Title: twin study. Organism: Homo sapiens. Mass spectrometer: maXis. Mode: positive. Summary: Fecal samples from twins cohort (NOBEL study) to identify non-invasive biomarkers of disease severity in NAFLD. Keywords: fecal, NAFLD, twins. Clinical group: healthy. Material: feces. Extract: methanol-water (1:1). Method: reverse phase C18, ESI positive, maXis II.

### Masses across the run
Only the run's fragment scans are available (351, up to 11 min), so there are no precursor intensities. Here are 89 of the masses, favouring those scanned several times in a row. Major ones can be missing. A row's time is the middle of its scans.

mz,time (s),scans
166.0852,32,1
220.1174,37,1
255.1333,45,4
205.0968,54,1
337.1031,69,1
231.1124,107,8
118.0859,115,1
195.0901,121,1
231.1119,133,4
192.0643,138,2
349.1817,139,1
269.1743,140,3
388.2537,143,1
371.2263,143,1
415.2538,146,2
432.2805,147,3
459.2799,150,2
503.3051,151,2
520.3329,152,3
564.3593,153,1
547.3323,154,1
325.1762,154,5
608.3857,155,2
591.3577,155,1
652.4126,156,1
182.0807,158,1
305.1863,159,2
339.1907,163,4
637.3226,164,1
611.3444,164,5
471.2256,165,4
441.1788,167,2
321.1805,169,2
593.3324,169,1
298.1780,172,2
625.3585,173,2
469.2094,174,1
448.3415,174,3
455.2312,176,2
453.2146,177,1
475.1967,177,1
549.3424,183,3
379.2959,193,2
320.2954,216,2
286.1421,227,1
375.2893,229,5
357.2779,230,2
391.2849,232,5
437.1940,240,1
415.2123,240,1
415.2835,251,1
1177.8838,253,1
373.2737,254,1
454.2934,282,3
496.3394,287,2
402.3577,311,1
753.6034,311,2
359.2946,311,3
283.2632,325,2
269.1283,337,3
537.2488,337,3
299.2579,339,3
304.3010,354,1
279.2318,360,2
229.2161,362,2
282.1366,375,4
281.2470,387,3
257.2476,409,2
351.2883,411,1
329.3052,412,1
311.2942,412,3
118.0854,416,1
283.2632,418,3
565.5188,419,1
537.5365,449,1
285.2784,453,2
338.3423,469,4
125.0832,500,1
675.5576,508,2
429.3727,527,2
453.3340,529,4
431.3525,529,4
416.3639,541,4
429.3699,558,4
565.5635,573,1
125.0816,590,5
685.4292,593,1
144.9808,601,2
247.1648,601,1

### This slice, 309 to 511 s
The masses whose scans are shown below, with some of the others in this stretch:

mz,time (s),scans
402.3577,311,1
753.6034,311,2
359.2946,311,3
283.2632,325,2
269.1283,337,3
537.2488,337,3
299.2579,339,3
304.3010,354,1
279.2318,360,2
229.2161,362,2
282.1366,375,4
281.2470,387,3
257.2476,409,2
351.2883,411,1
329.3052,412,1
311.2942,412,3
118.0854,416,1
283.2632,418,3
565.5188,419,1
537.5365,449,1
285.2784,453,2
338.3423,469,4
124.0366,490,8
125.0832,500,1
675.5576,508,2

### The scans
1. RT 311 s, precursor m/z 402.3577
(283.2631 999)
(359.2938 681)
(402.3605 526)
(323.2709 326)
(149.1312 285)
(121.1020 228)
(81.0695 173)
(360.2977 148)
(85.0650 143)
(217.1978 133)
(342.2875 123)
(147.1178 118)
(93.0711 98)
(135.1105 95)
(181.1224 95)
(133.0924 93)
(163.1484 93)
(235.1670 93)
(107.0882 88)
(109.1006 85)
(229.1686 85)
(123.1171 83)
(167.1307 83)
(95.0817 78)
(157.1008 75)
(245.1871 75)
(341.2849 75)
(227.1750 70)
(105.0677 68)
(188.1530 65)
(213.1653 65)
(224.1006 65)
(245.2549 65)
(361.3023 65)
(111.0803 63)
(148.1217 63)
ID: Small ions: 163.1484 C12H19+, 157.1008 C12H13+, 149.1312 C11H17+, 123.1171 C9H15+, 111.0803 C7H11O+, 109.1006 C8H13+, 85.0650 C5H9O+, 81.0695 C6H9+. No confident formula. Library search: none.

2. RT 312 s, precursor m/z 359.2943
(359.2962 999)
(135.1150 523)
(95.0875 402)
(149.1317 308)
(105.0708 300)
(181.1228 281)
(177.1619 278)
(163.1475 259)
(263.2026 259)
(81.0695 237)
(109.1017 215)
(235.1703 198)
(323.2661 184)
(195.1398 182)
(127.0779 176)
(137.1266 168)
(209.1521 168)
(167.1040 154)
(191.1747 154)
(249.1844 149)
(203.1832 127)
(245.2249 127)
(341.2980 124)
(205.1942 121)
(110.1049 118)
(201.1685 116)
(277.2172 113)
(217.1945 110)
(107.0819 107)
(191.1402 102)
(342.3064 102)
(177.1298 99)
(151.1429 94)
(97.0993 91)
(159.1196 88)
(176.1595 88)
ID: Small ions: 163.1475 C12H19+, 149.1317 C11H17+, 109.1017 C8H13+, 81.0695 C6H9+. No confident formula. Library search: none.

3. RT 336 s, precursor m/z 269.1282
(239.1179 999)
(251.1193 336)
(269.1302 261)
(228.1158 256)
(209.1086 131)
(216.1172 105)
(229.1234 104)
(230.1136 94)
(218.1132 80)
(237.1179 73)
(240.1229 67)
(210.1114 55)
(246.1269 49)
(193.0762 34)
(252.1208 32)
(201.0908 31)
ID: Ion C16H17N2O2+, likely [M+H]+ of C16H16N2O2; structure open. A better scan would help confirm this. Confidence 0.83.
Assigned peaks:
269.1302 = C16H17N2O2+ (precursor)
239.1179 = C15H15N2O+ (CH2O lost)

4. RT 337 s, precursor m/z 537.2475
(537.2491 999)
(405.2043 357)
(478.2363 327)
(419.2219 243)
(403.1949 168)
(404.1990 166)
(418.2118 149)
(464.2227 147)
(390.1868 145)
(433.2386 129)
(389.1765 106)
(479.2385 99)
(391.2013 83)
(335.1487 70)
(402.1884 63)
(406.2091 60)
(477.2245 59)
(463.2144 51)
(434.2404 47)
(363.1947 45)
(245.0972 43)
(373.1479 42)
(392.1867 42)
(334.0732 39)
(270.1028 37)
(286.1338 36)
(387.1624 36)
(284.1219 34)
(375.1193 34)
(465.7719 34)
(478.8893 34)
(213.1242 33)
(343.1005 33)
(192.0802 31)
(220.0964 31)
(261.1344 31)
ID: Tentative composition C32H33N4O4+. Confidence 0.74.
Structure candidates for C32H32N4O4 [M+H]+, most likely first:
CCC1=C(C)C2=CC3=NC(=CC4=NC(=CC5=NC(=CC1=N2)C(C)=C5)C(C)=C4CCC(=O)O)C(CCC(=O)O)=C3C 17%
CCC1=C(C)C2=CC3=NC(=CC4=NC(=CC5=NC(=CC1=N2)C(C)=C5CC)C(C)=C4C(=O)O)C(CCC(=O)O)=C3C 5%
CCC1=C(C)C2=CC3=NC(=CC4=NC(=CC5=NC(=CC1=N2)C(C)=C5C(=O)O)C(C)=C4CC)C(CCC(=O)O)=C3C 4%
none of these 74%
Assigned peaks:
537.2491 = C32H33N4O4+ (precursor)
477.2245 = C30H29N4O2+ (C2H4O2 lost)
464.2227 = C31H30NO3+ (CH3N3O lost)
463.2144 = C31H29NO3+•
418.2118 = C25H28N3O3+
404.1990 = C29H26NO+
391.2013 = C24H27N2O3+
387.1624 = C28H21NO+•
363.1947 = C24H27O3+
335.1487 = C19H19N4O2+
286.1338 = C19H16N3+
261.1344 = C13H17N4O2+
220.0964 = C12H14NO3+
192.0802 = C14H10N+

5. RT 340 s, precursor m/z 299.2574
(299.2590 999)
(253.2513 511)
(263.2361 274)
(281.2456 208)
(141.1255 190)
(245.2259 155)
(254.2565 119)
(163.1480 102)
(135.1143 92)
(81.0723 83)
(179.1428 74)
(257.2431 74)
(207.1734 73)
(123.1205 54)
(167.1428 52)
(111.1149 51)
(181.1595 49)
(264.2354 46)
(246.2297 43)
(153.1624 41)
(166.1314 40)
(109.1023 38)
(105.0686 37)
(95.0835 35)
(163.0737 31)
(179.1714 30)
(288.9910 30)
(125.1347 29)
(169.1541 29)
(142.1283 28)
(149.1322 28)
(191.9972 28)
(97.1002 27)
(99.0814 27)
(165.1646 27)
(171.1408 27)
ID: Ion C18H35O3+, likely [M+H]+ of C18H34O3; structure open. A better scan would help confirm this. Confidence 0.93.
Structure candidates for C18H34O3 [M+H]+, most likely first:
10-Oxooctadecanoic acid, CCCCCCCCC(=O)CCCCCCCCC(=O)O 37%
8-oxo-octadecanoic acid, CCCCCCCCCCC(=O)CCCCCCC(=O)O 3%
11-Oxooctadecanoic acid, CCCCCCCC(=O)CCCCCCCCCC(=O)O 3%
none of these 57%
Assigned peaks:
299.2590 = C18H35O3+ (precursor)
281.2456 = C18H33O2+ (H2O lost)
263.2361 = C18H31O+ (2 H2O lost)
253.2513 = C17H33O+ (CH2O2 lost)
245.2259 = C18H29+ (3 H2O lost)
167.1428 = C11H19O+
163.1480 = C12H19+
153.1624 = C11H21+
149.1322 = C11H17+
105.0686 = C8H9+
97.1002 = C7H13+

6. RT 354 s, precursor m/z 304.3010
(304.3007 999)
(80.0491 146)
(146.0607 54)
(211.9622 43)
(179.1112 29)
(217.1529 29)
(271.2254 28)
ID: The ion is C21H38N+. A better scan would help confirm this.

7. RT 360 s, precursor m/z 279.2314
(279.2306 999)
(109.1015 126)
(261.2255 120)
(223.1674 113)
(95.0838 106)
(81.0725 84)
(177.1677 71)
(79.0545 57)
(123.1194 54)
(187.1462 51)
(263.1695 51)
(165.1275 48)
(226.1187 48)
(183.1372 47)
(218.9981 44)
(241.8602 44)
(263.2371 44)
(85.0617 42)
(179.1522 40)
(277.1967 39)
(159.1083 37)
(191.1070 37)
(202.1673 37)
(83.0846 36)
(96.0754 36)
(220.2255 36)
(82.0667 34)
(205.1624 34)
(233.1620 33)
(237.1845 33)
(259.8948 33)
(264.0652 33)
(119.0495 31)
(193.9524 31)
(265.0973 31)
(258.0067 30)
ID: The ion is C18H31O2+.

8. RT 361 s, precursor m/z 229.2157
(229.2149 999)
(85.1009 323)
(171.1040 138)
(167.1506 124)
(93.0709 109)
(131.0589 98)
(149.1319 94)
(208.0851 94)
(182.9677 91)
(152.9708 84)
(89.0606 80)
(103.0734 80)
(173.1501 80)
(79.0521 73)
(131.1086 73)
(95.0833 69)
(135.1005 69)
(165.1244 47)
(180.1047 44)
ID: Ion C14H29O2+, likely [M+H]+ of C14H28O2; structure open.

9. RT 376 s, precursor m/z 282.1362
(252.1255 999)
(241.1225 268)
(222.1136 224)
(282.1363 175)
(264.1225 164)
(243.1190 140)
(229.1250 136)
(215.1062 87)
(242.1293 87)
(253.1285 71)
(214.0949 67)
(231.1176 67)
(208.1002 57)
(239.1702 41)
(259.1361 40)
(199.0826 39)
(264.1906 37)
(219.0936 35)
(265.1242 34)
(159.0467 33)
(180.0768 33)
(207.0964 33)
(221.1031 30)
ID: Neutral losses: CH2O to 252.1255, C2H4O2 to 222.1136. Ranked ion formulas (unconfirmed): C14H21ClN3O+ 0.13. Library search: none.

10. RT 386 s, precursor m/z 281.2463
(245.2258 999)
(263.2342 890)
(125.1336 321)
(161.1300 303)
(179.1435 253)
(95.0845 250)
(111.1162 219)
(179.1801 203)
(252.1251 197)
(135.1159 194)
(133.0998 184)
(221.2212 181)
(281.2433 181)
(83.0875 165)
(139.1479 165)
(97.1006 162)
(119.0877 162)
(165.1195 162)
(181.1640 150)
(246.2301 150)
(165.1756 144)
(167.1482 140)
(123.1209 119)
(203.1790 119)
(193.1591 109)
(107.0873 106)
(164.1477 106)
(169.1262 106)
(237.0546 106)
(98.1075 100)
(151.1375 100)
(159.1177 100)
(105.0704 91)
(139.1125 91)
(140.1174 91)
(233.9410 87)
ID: The ion is C18H33O2+.

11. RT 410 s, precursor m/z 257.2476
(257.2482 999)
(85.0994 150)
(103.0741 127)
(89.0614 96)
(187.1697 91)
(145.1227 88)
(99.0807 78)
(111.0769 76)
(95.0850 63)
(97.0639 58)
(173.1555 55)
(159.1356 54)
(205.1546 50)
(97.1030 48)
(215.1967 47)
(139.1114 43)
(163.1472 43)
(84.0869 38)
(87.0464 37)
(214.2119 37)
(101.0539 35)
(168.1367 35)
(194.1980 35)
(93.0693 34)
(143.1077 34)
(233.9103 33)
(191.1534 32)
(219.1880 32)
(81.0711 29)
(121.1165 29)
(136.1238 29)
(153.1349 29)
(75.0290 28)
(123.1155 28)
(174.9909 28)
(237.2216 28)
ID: The ion is C16H33O2+.

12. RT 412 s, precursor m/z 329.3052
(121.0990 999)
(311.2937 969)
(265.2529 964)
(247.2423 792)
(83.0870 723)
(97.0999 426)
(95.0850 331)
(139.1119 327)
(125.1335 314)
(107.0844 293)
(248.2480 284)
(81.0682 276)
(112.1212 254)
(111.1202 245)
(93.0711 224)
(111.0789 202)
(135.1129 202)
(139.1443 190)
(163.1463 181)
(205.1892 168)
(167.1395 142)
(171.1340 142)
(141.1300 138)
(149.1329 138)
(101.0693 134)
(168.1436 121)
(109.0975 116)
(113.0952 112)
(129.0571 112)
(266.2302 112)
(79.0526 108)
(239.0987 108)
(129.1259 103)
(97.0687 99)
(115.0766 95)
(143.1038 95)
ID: The ion is C20H41O3+. A better scan would help confirm this.

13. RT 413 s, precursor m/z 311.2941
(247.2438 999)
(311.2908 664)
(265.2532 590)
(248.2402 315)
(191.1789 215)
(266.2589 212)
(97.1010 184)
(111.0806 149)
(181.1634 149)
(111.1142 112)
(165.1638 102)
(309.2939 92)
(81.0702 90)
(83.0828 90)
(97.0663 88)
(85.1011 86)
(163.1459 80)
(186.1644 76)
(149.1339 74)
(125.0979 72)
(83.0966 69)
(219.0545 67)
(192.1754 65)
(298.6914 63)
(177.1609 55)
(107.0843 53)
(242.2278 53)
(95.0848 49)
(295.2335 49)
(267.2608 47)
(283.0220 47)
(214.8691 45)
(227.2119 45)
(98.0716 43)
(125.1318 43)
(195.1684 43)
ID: Small ions: 165.1638 C12H21+, 111.0806 C7H11O+, 97.1010 C7H13+, 85.1011 C6H13+, 81.0702 C6H9+. No confident formula. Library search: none.

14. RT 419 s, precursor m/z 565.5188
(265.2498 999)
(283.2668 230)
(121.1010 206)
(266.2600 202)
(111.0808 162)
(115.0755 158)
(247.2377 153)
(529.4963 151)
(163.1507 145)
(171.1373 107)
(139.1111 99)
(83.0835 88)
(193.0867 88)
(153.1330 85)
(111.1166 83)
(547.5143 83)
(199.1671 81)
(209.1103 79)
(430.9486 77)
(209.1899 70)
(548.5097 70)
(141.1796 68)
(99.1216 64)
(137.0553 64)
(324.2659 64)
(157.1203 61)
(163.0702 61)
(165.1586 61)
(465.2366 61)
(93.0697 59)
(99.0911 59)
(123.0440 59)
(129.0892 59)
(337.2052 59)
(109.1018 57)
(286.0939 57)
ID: The ion is C36H69O4+. A better scan would help confirm this. Some main peaks are unassigned, so the spectrum may be mixed.

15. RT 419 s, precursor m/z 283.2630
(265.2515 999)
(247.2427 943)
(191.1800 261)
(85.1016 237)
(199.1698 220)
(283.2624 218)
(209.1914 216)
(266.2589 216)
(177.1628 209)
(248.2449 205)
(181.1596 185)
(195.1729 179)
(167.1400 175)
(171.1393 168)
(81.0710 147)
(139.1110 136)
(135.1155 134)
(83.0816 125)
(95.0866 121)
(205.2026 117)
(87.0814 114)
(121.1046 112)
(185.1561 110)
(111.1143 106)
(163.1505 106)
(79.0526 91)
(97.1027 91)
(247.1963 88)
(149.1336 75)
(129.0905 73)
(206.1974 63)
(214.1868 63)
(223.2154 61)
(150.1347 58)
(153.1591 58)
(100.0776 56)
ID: The ion is C18H35O2+. A better scan would help confirm this. Confidence 0.98.
Structure candidates for C18H34O2 [M+H]+, most likely first:
5-tetradecyloxolan-2-one, CCCCCCCCCCCCCCC1CCC(=O)O1 7%
13-hexyl-oxacyclotridecan-2-one, CCCCCCC1CCCCCCCCCCC(=O)O1 5%
none of these 88%
Assigned peaks:
283.2624 = C18H35O2+ (precursor)
265.2515 = C18H33O+ (H2O lost)
247.2427 = C18H31+ (2 H2O lost)
199.1698 = C12H23O2+ (C6H12 lost)
195.1729 = C13H23O+ (C5H12O lost)
139.1110 = C9H15O+
135.1155 = C10H15+
129.0905 = C7H13O2+
85.1016 = C6H13+

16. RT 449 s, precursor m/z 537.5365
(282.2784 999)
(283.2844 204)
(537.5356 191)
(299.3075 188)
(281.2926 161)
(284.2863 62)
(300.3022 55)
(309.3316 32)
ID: Tentatively N-[2-(hexadecanoylamino)ethyl]hexadecanamide, CCCCCCCCCCCCCCCC(=O)NCCNC(=O)CCCCCCCCCCCCCCC or a related isomer (C34H68N2O2, [M+H]+). Confidence 0.62. Class: Fatty Acyls. A better scan would help confirm this.
Assigned peaks:
537.5356 = C34H69N2O2+ (precursor)
282.2784 = C18H36NO+
281.2926 = C18H37N2+

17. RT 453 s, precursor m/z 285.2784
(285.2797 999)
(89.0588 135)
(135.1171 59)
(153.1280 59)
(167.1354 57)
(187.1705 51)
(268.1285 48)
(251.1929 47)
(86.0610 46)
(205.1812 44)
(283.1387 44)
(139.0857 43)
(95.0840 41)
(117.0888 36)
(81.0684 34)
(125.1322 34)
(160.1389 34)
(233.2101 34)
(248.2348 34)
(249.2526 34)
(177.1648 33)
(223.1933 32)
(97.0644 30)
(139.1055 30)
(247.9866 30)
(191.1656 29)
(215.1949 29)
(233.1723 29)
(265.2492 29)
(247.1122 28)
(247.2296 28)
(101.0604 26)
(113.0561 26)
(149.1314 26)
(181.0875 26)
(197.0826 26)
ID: Tentative composition C18H37O2+.

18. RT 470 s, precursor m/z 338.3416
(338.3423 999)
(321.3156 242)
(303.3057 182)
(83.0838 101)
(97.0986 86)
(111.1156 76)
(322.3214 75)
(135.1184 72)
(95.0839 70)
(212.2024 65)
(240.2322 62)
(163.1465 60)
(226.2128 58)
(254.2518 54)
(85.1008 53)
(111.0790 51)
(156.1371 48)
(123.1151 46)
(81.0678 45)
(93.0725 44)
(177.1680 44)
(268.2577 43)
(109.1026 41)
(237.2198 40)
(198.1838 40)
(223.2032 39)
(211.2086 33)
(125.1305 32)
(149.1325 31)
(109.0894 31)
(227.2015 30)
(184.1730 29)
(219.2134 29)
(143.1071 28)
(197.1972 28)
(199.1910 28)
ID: The ion is C22H44NO+. A better scan would help confirm this.

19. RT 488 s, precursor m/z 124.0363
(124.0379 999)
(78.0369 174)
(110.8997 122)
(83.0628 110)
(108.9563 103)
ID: Tentative composition C4H7NNaO2+. A better scan would help confirm this.

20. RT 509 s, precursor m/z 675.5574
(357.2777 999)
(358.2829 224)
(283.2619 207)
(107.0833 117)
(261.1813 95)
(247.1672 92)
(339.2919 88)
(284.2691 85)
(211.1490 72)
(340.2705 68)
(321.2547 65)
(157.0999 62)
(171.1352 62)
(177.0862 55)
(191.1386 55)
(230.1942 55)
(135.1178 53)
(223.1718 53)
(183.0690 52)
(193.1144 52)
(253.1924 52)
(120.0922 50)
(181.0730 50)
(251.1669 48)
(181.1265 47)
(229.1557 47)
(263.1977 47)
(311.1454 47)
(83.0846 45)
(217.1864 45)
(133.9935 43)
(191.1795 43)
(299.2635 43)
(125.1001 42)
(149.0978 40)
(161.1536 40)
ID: Tentative composition C42H75O6+. Confidence 0.54.
Assigned peaks:
357.2777 = C24H37O2+
321.2547 = C24H33+
283.2619 = C18H35O2+
247.1672 = C16H23O2+
191.1795 = C14H23+
161.1536 = C9H21O2+
157.0999 = C12H13+
83.0846 = C6H11+

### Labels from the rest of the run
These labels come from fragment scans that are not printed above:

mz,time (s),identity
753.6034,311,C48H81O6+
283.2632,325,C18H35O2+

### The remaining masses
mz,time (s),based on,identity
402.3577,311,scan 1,unassigned
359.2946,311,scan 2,unassigned
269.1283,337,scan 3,probably C16H16N2O2 [M+H]+
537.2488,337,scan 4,tentatively C32H33N4O4+
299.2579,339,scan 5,probably C18H34O3 [M+H]+
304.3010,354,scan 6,probably C21H38N+
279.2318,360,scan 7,probably C18H31O2+
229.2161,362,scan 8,probably C14H28O2 [M+H]+
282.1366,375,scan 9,unassigned
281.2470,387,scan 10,probably C18H33O2+
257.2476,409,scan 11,probably C16H33O2+
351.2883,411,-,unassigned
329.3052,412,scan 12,probably C20H41O3+
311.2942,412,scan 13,unassigned
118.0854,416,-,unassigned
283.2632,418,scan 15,probably C18H35O2+
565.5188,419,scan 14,probably C36H69O4+ (the spectrum may be mixed)
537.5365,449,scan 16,"tentatively N-[2-(hexadecanoylamino)ethyl]hexadecanamide or an isomer, C34H68N2O2 [M+H]+, usually a lab contaminant"
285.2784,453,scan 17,tentatively C18H37O2+
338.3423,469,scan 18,probably C22H44NO+
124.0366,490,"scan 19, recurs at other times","tentatively C4H7NNaO2+ (perhaps background, or a peak's tail)"
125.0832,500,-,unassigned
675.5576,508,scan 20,tentatively C42H75O6+